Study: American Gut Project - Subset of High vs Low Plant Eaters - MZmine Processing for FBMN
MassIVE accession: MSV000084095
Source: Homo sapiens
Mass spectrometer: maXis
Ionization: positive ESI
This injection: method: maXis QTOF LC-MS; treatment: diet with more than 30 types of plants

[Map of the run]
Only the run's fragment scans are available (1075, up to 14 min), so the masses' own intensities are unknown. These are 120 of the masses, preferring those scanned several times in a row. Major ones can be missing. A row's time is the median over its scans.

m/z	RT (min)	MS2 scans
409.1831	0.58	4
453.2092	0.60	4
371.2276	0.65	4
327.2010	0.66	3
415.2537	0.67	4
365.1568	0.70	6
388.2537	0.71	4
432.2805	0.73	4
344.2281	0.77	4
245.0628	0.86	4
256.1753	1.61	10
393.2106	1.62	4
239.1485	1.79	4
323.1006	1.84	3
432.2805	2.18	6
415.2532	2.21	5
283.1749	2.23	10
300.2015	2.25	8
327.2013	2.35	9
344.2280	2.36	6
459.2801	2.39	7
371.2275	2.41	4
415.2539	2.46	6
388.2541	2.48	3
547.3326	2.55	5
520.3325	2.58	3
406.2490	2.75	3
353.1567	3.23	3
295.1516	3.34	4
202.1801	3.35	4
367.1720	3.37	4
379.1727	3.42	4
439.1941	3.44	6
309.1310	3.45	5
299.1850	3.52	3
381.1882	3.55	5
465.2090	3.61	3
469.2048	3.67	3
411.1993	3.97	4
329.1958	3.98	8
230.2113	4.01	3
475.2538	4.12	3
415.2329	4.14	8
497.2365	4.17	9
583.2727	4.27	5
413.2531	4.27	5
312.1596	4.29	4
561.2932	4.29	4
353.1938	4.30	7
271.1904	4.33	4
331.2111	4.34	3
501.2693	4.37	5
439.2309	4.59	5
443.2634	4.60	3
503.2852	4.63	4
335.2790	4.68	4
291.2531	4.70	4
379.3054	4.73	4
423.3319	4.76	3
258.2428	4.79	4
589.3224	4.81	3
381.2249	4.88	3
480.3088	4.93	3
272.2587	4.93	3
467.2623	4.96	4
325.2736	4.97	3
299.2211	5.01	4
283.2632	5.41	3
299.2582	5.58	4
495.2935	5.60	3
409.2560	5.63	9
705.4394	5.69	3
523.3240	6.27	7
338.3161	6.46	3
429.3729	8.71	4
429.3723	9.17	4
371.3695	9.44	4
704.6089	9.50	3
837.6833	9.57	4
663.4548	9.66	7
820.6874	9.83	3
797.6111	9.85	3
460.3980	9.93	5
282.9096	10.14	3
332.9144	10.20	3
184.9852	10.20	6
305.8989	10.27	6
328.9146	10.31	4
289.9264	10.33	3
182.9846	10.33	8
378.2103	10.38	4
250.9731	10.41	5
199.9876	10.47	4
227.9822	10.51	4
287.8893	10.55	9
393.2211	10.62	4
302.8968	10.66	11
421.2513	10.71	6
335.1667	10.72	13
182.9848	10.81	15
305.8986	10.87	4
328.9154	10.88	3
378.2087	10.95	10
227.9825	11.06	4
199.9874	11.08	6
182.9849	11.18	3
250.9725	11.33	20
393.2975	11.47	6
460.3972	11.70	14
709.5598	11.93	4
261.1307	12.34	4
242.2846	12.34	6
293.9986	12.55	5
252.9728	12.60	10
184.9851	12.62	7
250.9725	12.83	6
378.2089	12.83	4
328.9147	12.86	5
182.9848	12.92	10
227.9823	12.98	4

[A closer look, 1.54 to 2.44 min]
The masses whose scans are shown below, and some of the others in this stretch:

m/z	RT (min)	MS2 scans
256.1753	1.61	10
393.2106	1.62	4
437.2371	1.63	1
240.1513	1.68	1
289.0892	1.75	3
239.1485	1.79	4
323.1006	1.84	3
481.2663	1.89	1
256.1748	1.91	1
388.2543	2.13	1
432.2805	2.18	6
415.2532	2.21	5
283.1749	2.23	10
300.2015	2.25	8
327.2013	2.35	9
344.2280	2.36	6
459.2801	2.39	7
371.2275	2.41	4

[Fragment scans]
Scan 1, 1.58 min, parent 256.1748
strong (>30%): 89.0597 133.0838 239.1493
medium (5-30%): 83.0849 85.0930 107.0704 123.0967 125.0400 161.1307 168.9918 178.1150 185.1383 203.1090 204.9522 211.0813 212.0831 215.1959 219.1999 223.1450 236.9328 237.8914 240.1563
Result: Ion formula probably C10H26NO6+. This scan alone may not settle the call.

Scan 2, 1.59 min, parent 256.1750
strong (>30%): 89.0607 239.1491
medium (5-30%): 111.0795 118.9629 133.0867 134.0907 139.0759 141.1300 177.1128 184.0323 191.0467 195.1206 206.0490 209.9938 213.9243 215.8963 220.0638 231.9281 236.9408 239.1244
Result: Ion formula probably C10H26NO6+. This scan alone may not settle the call.

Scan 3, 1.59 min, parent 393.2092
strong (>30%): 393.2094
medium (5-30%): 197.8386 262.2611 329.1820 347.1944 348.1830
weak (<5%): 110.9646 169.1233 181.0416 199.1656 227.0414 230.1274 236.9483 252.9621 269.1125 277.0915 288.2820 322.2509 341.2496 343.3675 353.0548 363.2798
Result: Composition C16H34NaO9+; not identified further. Another ion of the same compound would help confirm this.

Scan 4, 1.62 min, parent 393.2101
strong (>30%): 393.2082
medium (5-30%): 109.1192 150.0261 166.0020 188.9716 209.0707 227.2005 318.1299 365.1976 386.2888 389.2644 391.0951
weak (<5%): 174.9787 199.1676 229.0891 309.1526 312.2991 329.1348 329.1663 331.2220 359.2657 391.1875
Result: Composition C16H34NaO9+; not identified further. Another ion of the same compound would help confirm this.

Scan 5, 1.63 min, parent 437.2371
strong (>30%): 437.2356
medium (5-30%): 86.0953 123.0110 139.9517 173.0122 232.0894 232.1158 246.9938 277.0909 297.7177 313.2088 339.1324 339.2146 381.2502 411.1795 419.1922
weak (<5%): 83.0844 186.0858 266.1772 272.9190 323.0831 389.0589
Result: Low-mass fragments fit 86.0953 C5H12N+, 83.0844 C6H11+. Commonly read as 86.0953 (leucine or isoleucine immonium), though other structures fit. No formula scored well. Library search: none.

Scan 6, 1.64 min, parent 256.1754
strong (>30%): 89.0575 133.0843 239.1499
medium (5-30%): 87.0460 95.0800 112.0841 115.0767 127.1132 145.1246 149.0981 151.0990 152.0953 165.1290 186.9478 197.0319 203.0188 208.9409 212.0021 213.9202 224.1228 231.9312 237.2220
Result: Ion formula probably C10H26NO6+. Another ion of the same compound would help confirm this.

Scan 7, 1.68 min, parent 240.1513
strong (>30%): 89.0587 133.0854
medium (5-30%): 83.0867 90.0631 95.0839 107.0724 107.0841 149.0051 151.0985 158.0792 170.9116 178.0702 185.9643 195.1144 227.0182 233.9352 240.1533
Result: Low-mass fragments fit 107.0841 C8H11+. No formula scored well. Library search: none.

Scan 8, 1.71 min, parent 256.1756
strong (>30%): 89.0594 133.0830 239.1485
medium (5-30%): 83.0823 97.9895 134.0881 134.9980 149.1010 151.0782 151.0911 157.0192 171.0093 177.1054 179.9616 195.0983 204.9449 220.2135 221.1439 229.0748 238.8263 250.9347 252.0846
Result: Composition C10H26NO6+; not identified further. Another ion of the same compound would help confirm this. Some main peaks are unassigned, so the spectrum may be mixed.

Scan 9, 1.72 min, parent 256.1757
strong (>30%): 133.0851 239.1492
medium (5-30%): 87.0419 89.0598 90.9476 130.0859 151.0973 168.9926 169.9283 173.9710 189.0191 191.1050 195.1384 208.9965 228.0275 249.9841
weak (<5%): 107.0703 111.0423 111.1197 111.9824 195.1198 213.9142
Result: Composition C10H26NO6+; not identified further. Another ion of the same compound would help confirm this.

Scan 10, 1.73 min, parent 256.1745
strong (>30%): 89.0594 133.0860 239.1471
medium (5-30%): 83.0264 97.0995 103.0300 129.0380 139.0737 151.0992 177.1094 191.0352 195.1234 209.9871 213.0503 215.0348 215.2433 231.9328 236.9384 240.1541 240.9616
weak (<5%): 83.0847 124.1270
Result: Ion formula probably C10H26NO6+. Another ion of the same compound would help confirm this. Confidence 0.72.
Annotated peaks: m/z 83.0847 C6H11+; m/z 89.0594 C4H9O2+; m/z 133.0860 C6H13O3+; m/z 139.0737 C8H11O2+; m/z 151.0992 C9H13NO+•; m/z 239.1471 C10H23O6+ (loss of NH3)

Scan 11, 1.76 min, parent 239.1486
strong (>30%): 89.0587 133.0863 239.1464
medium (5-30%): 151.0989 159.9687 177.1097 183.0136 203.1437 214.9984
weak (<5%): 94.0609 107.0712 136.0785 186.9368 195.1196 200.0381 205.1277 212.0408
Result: [M+H]+ of C10H22O6, probably pentaethylene glycol, OCCOCCOCCOCCOCCO. This scan alone may not settle the call. Confidence 0.83.
Annotated peaks: m/z 89.0587 C4H9O2+ (*CCOCCO); m/z 239.1464 C10H23O6+ (precursor)
Chance of each structure for C10H22O6 [M+H]+: pentaethylene glycol, OCCOCCOCCOCCOCCO: 0.83; not listed: 0.17

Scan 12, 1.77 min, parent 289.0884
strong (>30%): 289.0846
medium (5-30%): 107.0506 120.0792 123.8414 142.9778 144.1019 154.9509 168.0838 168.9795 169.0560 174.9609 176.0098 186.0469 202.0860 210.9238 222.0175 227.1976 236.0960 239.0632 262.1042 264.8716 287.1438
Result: No formula scored well. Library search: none.

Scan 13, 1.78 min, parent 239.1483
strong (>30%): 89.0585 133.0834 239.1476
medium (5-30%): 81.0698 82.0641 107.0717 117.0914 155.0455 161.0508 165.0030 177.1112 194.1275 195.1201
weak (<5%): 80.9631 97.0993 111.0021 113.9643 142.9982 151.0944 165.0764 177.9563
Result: [M+H]+ of C10H22O6, probably pentaethylene glycol, OCCOCCOCCOCCOCCO. This scan alone may not settle the call. Confidence 0.80.
Annotated peaks: m/z 81.0698 C6H9+; m/z 89.0585 C4H9O2+ (*CCOCCO); m/z 177.1112 C8H17O4+ (*CCOCCOCCOCCO); m/z 239.1476 C10H23O6+ (precursor)
Chance of each structure for C10H22O6 [M+H]+: pentaethylene glycol, OCCOCCOCCOCCOCCO: 0.80; not listed: 0.20

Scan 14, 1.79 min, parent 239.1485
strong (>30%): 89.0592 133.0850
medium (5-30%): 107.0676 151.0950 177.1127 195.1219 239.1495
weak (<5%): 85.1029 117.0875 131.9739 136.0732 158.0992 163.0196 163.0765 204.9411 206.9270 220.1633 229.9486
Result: [M+H]+ of C10H22O6, probably pentaethylene glycol, OCCOCCOCCOCCOCCO. This scan alone may not settle the call. Confidence 0.83.
Annotated peaks: m/z 89.0592 C4H9O2+ (*CCOCCO); m/z 133.0850 C6H13O3+ (*CCOCCOCCO); m/z 151.0950 C6H15O4+ (*OCCOCCOCCO); m/z 195.1219 C8H19O5+ (loss of C2H4O); m/z 239.1495 C10H23O6+ (precursor)
Chance of each structure for C10H22O6 [M+H]+: pentaethylene glycol, OCCOCCOCCOCCOCCO: 0.83; not listed: 0.17

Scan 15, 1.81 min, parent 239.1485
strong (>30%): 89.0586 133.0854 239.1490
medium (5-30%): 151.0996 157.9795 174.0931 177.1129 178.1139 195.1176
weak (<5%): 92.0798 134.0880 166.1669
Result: [M+H]+ of C10H22O6, probably pentaethylene glycol, OCCOCCOCCOCCOCCO. Confidence 0.82. Class: Organooxygen compounds. This scan alone may not settle the call.
Annotated peaks: m/z 89.0586 C4H9O2+ (*CCOCCO); m/z 133.0854 C6H13O3+ (*CCOCCOCCO); m/z 239.1490 C10H23O6+ (precursor)
Chance of each structure for C10H22O6 [M+H]+: pentaethylene glycol, OCCOCCOCCOCCOCCO: 0.82; not listed: 0.18

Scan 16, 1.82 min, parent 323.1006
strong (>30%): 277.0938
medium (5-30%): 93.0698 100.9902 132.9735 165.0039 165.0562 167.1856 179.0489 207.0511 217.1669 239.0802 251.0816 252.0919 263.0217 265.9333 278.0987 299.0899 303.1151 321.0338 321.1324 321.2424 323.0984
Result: Precursor loses CH2O2 to 277.0938. Low-mass fragments fit 93.0698 C7H9+. No formula scored well. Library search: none.

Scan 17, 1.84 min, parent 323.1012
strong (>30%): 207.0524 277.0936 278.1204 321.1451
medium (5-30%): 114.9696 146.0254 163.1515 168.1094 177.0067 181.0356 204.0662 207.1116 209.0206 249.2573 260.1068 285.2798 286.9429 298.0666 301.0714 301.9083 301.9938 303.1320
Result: Precursor loses CH2O2 to 277.0936. No formula scored well. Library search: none.

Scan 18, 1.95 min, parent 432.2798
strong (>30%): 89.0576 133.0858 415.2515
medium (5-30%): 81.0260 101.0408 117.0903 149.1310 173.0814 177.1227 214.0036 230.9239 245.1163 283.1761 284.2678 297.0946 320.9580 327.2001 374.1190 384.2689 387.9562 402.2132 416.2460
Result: Composition C18H42NO10+; not identified further. Confidence 0.95. Class: Organooxygen compounds. This scan alone may not settle the call.
Annotated peaks: m/z 117.0903 C6H13O2+; m/z 133.0858 C6H13O3+; m/z 149.1310 C11H17+; m/z 283.1761 C15H25NO4+•; m/z 327.2001 C14H31O8+ (loss of C4H11NO2); m/z 415.2515 C18H39O10+ (loss of NH3); m/z 416.2460 C17H38NO10+ (loss of CH4)

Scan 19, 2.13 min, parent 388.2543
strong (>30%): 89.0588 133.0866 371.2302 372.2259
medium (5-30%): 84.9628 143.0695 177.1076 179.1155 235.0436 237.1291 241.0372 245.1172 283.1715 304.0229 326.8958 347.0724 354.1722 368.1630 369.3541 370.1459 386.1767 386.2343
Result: [M+NH4]+ of C16H34O9, probably Octaethylene glycol, OCCOCCOCCOCCOCCOCCOCCOCCO.

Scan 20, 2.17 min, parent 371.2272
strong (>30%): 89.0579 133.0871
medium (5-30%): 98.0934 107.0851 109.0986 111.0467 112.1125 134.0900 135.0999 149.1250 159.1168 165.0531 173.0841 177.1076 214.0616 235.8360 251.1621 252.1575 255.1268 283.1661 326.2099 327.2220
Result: Composition C16H35O9+; not identified further. This scan alone may not settle the call. Some main peaks are unassigned, so the spectrum may be mixed.

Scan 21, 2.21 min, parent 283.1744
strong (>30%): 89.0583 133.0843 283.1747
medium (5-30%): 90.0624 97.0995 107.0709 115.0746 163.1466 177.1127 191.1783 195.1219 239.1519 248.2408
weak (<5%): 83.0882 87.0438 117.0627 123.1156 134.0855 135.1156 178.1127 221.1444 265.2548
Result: [M+H]+ of C12H26O7; best candidate, uncertain: Hexaethylene glycol, OCCOCCOCCOCCOCCOCCO. This scan alone may not settle the call. Confidence 0.54.
Annotated peaks: m/z 89.0583 C4H9O2+ (loss of C8H18O5); m/z 115.0746 C6H11O2+; m/z 133.0843 C6H13O3+ (loss of C6H14O4); m/z 195.1219 C8H19O5+ (loss of C4H8O2); m/z 283.1747 C12H27O7+ (precursor)
Chance of each structure for C12H26O7 [M+H]+: Hexaethylene glycol, OCCOCCOCCOCCOCCOCCO: 0.54; not listed: 0.46

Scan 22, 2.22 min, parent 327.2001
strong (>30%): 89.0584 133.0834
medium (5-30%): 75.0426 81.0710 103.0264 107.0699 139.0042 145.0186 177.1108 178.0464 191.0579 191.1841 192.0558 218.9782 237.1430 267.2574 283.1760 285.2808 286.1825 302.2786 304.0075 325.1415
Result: [M+H]+ of C14H30O8; best candidate, uncertain: heptaethylene glycol, OCCOCCOCCOCCOCCOCCOCCO. Confidence 0.58.
Annotated peaks: m/z 89.0584 C4H9O2+; m/z 107.0699 C4H11O3+; m/z 177.1108 C8H17O4+ (loss of C6H14O4)
Chance of each structure for C14H30O8 [M+H]+: heptaethylene glycol, OCCOCCOCCOCCOCCOCCOCCO: 0.58; not listed: 0.42

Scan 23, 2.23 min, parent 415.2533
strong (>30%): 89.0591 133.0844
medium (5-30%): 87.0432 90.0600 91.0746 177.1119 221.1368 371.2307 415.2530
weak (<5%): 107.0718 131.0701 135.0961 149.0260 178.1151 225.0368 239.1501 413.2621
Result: [M+H]+ of C18H38O10. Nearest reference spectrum Nonaethylene glycol, OCCOCCOCCOCCOCCOCCOCCOCCOCCO; the fit is partial, so an isomer is as likely.
Annotated peaks: m/z 87.0432 C4H7O2+; m/z 89.0591 C4H9O2+; m/z 91.0746 C4H11O2+; m/z 131.0701 C6H11O3+; m/z 133.0844 C6H13O3+; m/z 177.1119 C8H17O4+; m/z 221.1368 C10H21O5+ (loss of C8H18O5); m/z 415.2530 C18H39O10+ (precursor)

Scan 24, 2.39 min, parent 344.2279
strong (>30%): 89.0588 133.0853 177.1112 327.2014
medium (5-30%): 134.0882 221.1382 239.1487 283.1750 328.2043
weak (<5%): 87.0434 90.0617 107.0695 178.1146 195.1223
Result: Elutes with scan 22, and the two masses fit one molecule, C14H30O8, as [M+H]+ there and [M+NH4]+ here. [M+NH4]+ of C14H30O8; best candidate, uncertain: heptaethylene glycol, OCCOCCOCCOCCOCCOCCOCCO. Confidence 0.54. Class: Organooxygen compounds.
Annotated peaks: m/z 89.0588 C4H9O2+; m/z 107.0695 C4H11O3+; m/z 133.0853 C6H13O3+; m/z 177.1112 C8H17O4+; m/z 239.1487 C10H23O6+ (loss of C4H11NO2); m/z 283.1750 C12H27O7+ (loss of C2H7NO); m/z 327.2014 C14H31O8+ (loss of NH3)
Chance of each structure for C14H30O8 [M+NH4]+: heptaethylene glycol, OCCOCCOCCOCCOCCOCCOCCO: 0.54; not listed: 0.46

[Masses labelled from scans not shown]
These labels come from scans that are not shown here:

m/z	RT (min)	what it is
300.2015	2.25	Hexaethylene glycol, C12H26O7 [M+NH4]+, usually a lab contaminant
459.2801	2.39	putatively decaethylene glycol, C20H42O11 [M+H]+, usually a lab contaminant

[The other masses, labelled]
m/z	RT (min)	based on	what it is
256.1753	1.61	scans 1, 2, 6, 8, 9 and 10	tentatively C10H26NO6+, in a PEG-type series, so probably a contaminant
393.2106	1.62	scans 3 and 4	probably C16H34NaO9+
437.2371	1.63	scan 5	unassigned
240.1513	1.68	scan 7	unassigned
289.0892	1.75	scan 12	unassigned
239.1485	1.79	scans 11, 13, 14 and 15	likely pentaethylene glycol, C10H22O6 [M+H]+, usually a lab contaminant
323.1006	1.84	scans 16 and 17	unassigned
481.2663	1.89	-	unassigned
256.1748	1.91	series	probably an ethoxylated polymer, in a series 44.026 Da apart in neutral mass
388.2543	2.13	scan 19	likely Octaethylene glycol, C16H34O9 [M+NH4]+, usually a lab contaminant
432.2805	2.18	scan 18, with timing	probably [M+NH4]+ of the molecule that gives 415.2532 (tentatively Nonaethylene glycol or an isomer), usually a lab contaminant
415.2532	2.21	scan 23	tentatively Nonaethylene glycol or an isomer, C18H38O10 [M+H]+, usually a lab contaminant
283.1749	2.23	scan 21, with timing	probably [M+H]+ of the molecule that gives 300.2015 (Hexaethylene glycol), usually a lab contaminant
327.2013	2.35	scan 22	tentatively heptaethylene glycol, C14H30O8 [M+H]+, usually a lab contaminant
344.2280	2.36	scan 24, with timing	probably [M+NH4]+ of the molecule that gives 327.2013 (tentatively heptaethylene glycol), usually a lab contaminant
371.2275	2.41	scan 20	probably C16H35O9+ (the spectrum may be mixed), in a PEG-type series, so probably a contaminant

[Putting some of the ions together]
- At 2.21 min, 2 masses probably come from one molecule, tentatively Nonaethylene glycol or an isomer (C18H38O10), usually a lab contaminant: 415.2532 [M+H]+ and 432.2805 [M+NH4]+.
- At 2.25 min, 2 masses probably come from one molecule, Hexaethylene glycol (C12H26O7), usually a lab contaminant: 300.2015 [M+NH4]+ and 283.1749 [M+H]+.
- At 2.35 min, 2 masses probably come from one molecule, tentatively heptaethylene glycol (C14H30O8), usually a lab contaminant: 327.2013 [M+H]+ and 344.2280 [M+NH4]+.